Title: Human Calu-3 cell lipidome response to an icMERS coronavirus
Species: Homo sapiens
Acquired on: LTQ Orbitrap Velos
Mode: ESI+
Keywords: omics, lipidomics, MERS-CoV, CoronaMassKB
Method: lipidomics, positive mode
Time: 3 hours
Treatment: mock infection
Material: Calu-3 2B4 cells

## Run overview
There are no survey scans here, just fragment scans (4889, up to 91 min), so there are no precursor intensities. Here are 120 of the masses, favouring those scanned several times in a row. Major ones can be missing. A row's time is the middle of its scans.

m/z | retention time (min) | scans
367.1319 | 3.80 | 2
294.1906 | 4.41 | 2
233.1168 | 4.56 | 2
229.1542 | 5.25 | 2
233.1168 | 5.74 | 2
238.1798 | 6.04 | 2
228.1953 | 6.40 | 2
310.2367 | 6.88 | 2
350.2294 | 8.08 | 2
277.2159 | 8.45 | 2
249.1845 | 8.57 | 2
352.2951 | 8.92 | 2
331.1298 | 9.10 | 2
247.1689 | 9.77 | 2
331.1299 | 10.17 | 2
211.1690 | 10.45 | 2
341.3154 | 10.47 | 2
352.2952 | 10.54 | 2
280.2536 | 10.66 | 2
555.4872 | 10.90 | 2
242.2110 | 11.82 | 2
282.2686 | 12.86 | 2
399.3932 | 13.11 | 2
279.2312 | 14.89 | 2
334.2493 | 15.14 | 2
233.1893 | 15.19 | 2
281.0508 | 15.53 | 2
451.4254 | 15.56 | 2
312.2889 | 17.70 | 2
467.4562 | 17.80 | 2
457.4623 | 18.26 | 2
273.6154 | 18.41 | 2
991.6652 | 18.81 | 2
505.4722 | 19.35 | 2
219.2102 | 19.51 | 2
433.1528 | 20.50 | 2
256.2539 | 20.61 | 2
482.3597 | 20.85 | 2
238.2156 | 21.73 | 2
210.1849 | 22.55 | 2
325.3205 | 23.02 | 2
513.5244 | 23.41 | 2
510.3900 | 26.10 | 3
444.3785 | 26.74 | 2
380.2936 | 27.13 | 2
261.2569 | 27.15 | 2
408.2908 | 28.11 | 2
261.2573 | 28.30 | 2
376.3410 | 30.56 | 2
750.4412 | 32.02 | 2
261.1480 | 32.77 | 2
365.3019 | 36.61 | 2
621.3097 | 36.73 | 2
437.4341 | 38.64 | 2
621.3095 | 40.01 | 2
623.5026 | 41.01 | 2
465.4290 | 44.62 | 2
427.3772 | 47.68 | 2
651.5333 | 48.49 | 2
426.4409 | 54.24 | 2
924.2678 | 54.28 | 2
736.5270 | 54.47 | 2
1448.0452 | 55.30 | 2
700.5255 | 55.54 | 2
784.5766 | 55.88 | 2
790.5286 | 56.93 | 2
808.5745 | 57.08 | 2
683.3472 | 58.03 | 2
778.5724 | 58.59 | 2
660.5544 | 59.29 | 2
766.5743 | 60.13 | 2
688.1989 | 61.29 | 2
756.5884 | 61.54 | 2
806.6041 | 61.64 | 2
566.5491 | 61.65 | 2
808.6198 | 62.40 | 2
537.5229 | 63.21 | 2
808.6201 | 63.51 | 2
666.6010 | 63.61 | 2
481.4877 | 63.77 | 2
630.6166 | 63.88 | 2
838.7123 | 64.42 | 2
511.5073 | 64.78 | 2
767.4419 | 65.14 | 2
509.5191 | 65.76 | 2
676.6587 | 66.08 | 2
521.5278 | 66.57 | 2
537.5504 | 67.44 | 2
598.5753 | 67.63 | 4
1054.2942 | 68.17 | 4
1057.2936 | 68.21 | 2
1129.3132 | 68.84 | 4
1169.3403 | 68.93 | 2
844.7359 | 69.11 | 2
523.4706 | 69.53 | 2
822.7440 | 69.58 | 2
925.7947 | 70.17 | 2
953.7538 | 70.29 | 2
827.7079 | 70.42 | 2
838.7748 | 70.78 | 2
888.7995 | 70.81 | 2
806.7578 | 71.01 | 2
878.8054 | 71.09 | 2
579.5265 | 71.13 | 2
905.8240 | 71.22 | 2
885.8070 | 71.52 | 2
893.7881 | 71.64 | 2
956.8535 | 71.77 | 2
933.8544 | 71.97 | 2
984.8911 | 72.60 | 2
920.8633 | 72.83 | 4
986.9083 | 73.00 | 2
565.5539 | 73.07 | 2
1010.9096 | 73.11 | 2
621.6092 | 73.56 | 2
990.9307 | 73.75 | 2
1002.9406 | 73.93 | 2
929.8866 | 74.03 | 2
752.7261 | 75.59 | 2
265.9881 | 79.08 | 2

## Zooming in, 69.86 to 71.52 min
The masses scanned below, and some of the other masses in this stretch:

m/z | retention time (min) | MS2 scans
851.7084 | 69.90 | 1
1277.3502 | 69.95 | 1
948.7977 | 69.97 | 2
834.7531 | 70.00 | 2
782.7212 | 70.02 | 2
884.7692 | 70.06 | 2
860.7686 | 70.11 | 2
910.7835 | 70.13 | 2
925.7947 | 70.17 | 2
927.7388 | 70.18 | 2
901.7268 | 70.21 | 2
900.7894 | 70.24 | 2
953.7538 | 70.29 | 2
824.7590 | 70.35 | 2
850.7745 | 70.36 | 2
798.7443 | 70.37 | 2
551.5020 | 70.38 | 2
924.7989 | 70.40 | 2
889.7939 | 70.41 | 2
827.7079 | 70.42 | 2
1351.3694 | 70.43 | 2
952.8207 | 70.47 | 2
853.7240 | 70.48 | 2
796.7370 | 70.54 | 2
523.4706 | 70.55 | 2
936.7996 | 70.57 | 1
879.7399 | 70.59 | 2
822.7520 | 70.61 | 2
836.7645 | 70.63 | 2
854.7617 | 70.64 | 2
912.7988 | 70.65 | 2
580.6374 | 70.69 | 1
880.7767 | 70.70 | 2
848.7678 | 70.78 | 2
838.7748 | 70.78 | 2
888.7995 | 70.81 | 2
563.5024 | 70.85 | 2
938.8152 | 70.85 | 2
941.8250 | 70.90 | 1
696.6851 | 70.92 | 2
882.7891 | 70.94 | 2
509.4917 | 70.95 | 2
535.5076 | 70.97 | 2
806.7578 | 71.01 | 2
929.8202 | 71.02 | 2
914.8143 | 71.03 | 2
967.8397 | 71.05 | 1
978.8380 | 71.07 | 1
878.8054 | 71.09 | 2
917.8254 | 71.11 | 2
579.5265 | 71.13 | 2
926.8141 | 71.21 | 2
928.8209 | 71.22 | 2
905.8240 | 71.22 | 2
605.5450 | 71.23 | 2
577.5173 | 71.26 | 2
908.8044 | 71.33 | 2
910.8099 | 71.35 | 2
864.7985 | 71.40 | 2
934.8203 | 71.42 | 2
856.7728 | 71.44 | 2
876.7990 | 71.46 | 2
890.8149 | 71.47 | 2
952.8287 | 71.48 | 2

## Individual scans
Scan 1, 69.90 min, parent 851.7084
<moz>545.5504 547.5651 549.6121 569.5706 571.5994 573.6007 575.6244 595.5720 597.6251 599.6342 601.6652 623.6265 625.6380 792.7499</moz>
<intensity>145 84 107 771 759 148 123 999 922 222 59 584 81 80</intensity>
Composition C53H96NaO6+; not identified further. A better scan would help confirm this.

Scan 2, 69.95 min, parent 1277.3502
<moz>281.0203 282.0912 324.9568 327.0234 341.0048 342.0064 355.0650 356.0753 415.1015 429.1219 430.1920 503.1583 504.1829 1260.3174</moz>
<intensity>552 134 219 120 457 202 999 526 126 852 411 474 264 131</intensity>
Likely siloxane background ion. A better scan would help confirm this. Estimated probability 0.93.

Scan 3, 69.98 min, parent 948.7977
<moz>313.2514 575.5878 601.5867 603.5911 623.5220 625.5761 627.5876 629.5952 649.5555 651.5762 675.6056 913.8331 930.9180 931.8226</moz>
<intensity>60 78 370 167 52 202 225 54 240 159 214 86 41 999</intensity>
Best ion formula, uncertain: C61H106NO6+.

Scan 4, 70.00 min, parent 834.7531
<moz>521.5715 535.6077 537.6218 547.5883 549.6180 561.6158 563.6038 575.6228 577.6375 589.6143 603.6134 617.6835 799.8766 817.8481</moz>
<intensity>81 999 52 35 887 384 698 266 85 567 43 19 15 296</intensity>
Best ion formula, uncertain: C52H100NO6+. A better scan would help confirm this.

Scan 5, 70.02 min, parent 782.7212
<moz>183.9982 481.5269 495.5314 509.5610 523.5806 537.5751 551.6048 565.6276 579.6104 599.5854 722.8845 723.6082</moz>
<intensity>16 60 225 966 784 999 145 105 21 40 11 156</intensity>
Best ion formula, uncertain: C48H96NO6+.

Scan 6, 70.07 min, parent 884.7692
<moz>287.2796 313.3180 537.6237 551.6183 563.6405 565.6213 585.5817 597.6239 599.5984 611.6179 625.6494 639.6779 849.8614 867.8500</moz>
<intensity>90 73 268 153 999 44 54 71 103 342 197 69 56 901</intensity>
Best ion formula, uncertain: C56H102NO6+. A better scan would help confirm this.

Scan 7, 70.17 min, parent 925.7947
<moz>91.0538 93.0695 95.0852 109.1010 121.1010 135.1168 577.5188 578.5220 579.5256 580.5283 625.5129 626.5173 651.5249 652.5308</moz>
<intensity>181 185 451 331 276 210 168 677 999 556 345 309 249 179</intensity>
Best ion formula, uncertain: C58H105N2O6+. Another ion of the same compound would help confirm this. Estimated probability 0.74.
Peaks:
- 652.5308 C42H70NO4+
- 625.5129 C36H69N2O6+
- 580.5283 C36H70NO4+
- 579.5256 C39H67N2O+
- 577.5188 C37H69O4+
- 135.1168 C10H15+
- 121.1010 C9H13+
- 109.1010 C8H13+
- 95.0852 C7H11+
- 93.0695 C7H9+
- 91.0538 C7H7+

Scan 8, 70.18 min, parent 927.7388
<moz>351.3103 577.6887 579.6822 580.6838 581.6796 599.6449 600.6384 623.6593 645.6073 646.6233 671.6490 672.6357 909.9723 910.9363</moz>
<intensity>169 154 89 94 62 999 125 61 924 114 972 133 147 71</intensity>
Best ion formula, uncertain: C59H100NaO6+.
Peaks:
- 671.6490 C49H83+

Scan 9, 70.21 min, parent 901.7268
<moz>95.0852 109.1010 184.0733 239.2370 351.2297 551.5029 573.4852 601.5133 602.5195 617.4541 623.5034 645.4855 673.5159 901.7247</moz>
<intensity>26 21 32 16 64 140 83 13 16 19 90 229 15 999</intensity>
Best ion formula, uncertain: C57H98NaO6+.
Peaks:
- 901.7247 C57H98NaO6+ precursor
- 673.5159 C43H70NaO4+
- 645.4855 C41H66NaO4+
- 623.5034 C41H67O4+
- 617.4541 C39H62NaO4+
- 551.5029 C35H67O4+
- 351.2297 C22H32NaO2+
- 239.2370 C16H31O+
- 109.1010 C8H13+
- 95.0852 C7H11+

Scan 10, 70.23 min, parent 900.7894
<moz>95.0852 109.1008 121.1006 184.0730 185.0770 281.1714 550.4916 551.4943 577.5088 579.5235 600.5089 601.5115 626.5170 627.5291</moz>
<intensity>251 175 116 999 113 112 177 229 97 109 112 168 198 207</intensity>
Small ions: 121.1006 C9H13+, 109.1008 C8H13+, 95.0852 C7H11+. No formula scored well. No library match.

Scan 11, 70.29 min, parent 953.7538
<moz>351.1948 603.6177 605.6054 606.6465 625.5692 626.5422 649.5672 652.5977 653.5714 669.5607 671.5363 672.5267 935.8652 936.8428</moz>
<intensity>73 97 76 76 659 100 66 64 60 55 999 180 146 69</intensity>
Best ion formula, uncertain: C61H102NaO6+.
Peaks:
- 672.5267 C40H73NaO6+•
- 671.5363 C44H72NaO3+
- 669.5607 C47H73O2+
- 653.5714 C40H77O6+
- 351.1948 C23H27O3+

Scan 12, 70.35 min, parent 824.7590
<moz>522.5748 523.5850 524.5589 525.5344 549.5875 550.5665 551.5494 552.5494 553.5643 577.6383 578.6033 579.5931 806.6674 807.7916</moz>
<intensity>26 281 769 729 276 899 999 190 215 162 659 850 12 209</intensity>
Best ion formula, uncertain: C51H100NO6+. The selected precursor is its M+2 isotope peak.

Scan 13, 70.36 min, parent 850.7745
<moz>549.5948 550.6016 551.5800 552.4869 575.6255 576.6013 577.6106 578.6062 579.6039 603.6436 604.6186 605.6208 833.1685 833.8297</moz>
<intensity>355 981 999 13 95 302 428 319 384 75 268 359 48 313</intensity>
Best ion formula, uncertain: C53H102NO6+. The selected precursor is its M+2 isotope peak.

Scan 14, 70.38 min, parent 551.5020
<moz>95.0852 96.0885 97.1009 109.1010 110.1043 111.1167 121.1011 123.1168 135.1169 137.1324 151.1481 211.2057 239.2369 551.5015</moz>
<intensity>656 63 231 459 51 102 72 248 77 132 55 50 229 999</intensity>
Best ion formula, uncertain: C35H67O4+. A better scan would help confirm this. Estimated probability 0.82.
Peaks:
- 551.5015 C35H67O4+ precursor
- 239.2369 C16H31O+
- 211.2057 C14H27O+
- 151.1481 C11H19+
- 137.1324 C10H17+
- 135.1169 C10H15+
- 123.1168 C9H15+
- 121.1011 C9H13+
- 111.1167 C8H15+
- 109.1010 C8H13+
- 97.1009 C7H13+
- 95.0852 C7H11+

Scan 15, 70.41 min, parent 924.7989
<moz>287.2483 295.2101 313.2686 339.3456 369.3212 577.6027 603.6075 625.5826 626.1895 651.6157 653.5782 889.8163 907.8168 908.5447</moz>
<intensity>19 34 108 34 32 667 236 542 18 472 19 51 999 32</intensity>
Composition C59H106NO6+; not identified further. A better scan would help confirm this.

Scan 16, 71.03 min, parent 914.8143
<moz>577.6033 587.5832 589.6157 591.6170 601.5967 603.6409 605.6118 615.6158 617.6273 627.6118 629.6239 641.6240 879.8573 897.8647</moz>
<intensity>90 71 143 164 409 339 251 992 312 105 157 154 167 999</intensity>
Best ion formula, uncertain: C58H108NO6+.

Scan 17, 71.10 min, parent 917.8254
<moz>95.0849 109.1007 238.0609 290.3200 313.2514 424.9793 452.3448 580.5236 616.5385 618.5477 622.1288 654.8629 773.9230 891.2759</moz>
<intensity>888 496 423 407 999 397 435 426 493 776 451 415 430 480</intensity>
Best ion formula, uncertain: C57H109N2O6+. A better scan would help confirm this.

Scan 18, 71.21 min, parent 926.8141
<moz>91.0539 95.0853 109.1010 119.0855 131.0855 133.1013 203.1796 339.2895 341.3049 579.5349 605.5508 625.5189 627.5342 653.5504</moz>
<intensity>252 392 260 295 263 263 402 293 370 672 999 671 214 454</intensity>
Level 3: TG 56:5 | C59H104O6 | [M+NH4]+.
Peaks:
- 653.5504 C43H73O4+
- 627.5342 C41H71O4+
- 625.5189 C41H69O4+
- 605.5508 C39H73O4+
- 579.5349 C37H71O4+
- 341.3049 C21H41O3+
- 339.2895 C21H39O3+
- 203.1796 C15H23+
- 133.1013 C10H13+
- 131.0855 C10H11+
- 119.0855 C9H11+
- 109.1010 C8H13+
- 95.0853 C7H11+
- 91.0539 C7H7+

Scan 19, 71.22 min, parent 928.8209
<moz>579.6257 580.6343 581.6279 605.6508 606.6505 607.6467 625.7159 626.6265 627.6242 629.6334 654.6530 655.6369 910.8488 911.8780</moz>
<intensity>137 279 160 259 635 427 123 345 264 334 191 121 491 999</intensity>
Composition C59H108NO6+; not identified further. The selected precursor is its M+2 isotope peak.

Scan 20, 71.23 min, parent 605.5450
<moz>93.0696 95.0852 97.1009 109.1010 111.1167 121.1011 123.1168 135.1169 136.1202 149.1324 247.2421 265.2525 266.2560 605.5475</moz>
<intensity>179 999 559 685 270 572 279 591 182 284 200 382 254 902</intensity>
Small ions: 149.1324 C11H17+, 135.1169 C10H15+, 123.1168 C9H15+, 121.1011 C9H13+, 111.1167 C8H15+, 109.1010 C8H13+, 97.1009 C7H13+, 95.0852 C7H11+, 93.0696 C7H9+. Formula candidates: C34H73N2O6+ 0.48. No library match.

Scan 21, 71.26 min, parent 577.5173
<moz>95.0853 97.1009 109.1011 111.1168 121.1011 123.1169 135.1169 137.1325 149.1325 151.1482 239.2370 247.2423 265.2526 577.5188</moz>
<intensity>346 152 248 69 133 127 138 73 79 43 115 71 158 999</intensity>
Composition C37H69O4+; not identified further. Estimated probability 1.00.
Peaks:
- 577.5188 C37H69O4+ precursor
- 265.2526 C18H33O+
- 247.2423 C18H31+
- 239.2370 C16H31O+
- 151.1482 C11H19+
- 149.1325 C11H17+
- 137.1325 C10H17+
- 135.1169 C10H15+
- 123.1169 C9H15+
- 121.1011 C9H13+
- 111.1168 C8H15+
- 109.1011 C8H13+
- 97.1009 C7H13+
- 95.0853 C7H11+

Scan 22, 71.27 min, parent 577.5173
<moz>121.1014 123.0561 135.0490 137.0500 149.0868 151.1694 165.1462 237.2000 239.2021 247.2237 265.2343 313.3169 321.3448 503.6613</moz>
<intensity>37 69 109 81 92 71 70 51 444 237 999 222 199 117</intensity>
Composition C37H69O4+; not identified further. A better scan would help confirm this. Much of the strong signal is not assigned to this ion.

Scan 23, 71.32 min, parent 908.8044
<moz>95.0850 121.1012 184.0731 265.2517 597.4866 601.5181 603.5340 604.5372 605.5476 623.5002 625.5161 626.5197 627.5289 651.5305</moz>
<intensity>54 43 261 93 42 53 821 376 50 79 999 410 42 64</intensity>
Best ion formula, uncertain: C59H106NO5+. Another ion of the same compound would help confirm this. Estimated probability 0.77.
Peaks:
- 625.5161 C41H69O4+
- 605.5476 C39H73O4+
- 603.5340 C39H71O4+
- 601.5181 C39H69O4+
- 597.4866 C39H65O4+
- 265.2517 C18H33O+
- 121.1012 C9H13+
- 95.0850 C7H11+

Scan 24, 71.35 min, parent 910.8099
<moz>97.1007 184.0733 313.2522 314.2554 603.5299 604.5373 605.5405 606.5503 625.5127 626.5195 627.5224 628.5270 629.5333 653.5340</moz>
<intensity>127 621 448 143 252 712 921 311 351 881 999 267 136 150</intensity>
Small ions: 97.1007 C7H13+. No formula scored well. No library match.

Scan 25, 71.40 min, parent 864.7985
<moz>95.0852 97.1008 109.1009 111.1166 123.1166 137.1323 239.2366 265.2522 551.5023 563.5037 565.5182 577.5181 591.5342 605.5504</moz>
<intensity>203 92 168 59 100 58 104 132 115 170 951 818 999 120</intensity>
Lipid: TG 51:1 (C54H102O6, [M+NH4]+).
Peaks:
- 605.5504 C39H73O4+
- 591.5342 C38H71O4+
- 577.5181 C37H69O4+
- 565.5182 C36H69O4+
- 563.5037 C36H67O4+
- 551.5023 C35H67O4+
- 265.2522 C18H33O+
- 239.2366 C16H31O+
- 137.1323 C10H17+
- 123.1166 C9H15+
- 111.1166 C8H15+
- 109.1009 C8H13+
- 97.1008 C7H13+
- 95.0852 C7H11+

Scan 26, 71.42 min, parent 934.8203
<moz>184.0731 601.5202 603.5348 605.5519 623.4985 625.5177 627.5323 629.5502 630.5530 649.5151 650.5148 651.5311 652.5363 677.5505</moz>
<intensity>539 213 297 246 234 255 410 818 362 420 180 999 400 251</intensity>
No formula scored well. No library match.

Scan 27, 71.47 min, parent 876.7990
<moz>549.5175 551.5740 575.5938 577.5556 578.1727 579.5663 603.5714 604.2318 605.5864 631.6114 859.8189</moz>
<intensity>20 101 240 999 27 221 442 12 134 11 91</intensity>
Best ion formula, uncertain: C55H106NO6+. Estimated probability 0.50.
Peaks:
- 605.5864 C40H77O3+
- 603.5714 C40H75O3+
- 577.5556 C38H73O3+
- 551.5740 C37H75O2+

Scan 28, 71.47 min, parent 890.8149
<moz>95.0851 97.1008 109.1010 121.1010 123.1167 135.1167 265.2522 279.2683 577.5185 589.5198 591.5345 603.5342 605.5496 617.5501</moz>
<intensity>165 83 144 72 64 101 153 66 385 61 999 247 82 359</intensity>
Lipid: TG 53:2 (C56H104O6, [M+NH4]+).
Peaks:
- 617.5501 C40H73O4+
- 605.5496 C39H73O4+
- 603.5342 C39H71O4+
- 591.5345 C38H71O4+
- 589.5198 C38H69O4+
- 577.5185 C37H69O4+
- 279.2683 C19H35O+
- 265.2522 C18H33O+
- 135.1167 C10H15+
- 123.1167 C9H15+
- 121.1010 C9H13+
- 109.1010 C8H13+
- 97.1008 C7H13+
- 95.0851 C7H11+

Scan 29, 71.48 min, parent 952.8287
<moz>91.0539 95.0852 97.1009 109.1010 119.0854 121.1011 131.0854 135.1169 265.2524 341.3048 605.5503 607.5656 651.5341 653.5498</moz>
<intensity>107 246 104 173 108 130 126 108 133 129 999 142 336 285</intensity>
triacylglycerol; TG 58:6; C61H106O6; [M+NH4]+. Only the total of carbons and double bonds is known.
Peaks:
- 653.5498 C43H73O4+
- 651.5341 C43H71O4+
- 607.5656 C39H75O4+
- 605.5503 C39H73O4+
- 341.3048 C21H41O3+
- 265.2524 C18H33O+
- 135.1169 C10H15+
- 131.0854 C10H11+
- 121.1011 C9H13+
- 119.0854 C9H11+
- 109.1010 C8H13+
- 97.1009 C7H13+
- 95.0852 C7H11+
- 91.0539 C7H7+

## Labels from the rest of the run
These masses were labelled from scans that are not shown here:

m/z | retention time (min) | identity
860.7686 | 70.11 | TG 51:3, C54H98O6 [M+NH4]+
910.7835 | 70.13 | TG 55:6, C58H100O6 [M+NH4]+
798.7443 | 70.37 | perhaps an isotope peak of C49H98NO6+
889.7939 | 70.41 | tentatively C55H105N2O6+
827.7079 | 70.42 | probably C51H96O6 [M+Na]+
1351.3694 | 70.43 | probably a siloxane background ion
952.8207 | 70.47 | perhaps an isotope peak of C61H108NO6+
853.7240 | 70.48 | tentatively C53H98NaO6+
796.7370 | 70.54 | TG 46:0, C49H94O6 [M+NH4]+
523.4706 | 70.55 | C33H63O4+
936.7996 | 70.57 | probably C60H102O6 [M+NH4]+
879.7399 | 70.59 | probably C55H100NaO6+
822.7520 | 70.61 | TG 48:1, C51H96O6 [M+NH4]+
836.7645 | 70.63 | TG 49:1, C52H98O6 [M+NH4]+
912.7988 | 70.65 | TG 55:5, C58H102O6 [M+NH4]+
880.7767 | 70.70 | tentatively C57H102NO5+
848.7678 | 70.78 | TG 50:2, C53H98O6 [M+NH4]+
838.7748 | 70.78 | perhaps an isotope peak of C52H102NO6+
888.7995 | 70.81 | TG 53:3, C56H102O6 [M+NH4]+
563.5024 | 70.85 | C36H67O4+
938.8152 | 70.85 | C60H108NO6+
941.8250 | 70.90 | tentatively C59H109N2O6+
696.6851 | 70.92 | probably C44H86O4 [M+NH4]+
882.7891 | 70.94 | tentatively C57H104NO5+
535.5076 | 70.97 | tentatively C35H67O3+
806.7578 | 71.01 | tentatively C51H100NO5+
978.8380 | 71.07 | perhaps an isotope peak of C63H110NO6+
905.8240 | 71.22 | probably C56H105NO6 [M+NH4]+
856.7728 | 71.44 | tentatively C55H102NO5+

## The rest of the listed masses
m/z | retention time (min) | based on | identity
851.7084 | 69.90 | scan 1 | probably C53H96NaO6+
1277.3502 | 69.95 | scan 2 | probably a siloxane background ion
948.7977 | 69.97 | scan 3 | tentatively C61H106NO6+
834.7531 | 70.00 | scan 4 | tentatively C52H100NO6+
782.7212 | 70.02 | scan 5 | tentatively C48H96NO6+
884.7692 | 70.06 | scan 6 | tentatively C56H102NO6+
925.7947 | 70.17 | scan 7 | tentatively C58H105N2O6+
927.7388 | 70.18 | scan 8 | tentatively C59H100NaO6+
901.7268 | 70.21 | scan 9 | tentatively C57H98NaO6+
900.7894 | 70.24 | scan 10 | not assigned
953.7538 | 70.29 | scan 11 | tentatively C61H102NaO6+
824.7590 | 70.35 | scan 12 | perhaps an isotope peak of C51H100NO6+
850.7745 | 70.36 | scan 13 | perhaps an isotope peak of C53H102NO6+
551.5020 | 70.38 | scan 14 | tentatively C35H67O4+
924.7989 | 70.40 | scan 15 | probably C59H106NO6+
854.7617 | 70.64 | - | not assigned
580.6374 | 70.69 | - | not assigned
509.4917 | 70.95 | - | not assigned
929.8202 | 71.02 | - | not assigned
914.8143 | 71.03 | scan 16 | tentatively C58H108NO6+
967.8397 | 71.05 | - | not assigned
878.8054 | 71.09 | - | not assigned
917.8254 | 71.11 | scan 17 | tentatively C57H109N2O6+
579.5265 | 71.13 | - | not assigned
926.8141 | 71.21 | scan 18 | TG 56:5, C59H104O6 [M+NH4]+
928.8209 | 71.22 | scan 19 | perhaps an isotope peak of C59H108NO6+
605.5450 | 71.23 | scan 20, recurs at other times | not assigned (perhaps background, or a peak's tail)
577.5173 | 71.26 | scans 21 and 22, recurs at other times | C37H69O4+ (perhaps background, or a peak's tail)
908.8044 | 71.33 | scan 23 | tentatively C59H106NO5+
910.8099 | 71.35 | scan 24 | not assigned
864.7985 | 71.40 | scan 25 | TG 51:1, C54H102O6 [M+NH4]+
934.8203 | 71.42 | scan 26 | not assigned
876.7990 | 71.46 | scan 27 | tentatively C55H106NO6+
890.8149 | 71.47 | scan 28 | TG 53:2, C56H104O6 [M+NH4]+
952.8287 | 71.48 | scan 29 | TG 58:6, C61H106O6 [M+NH4]+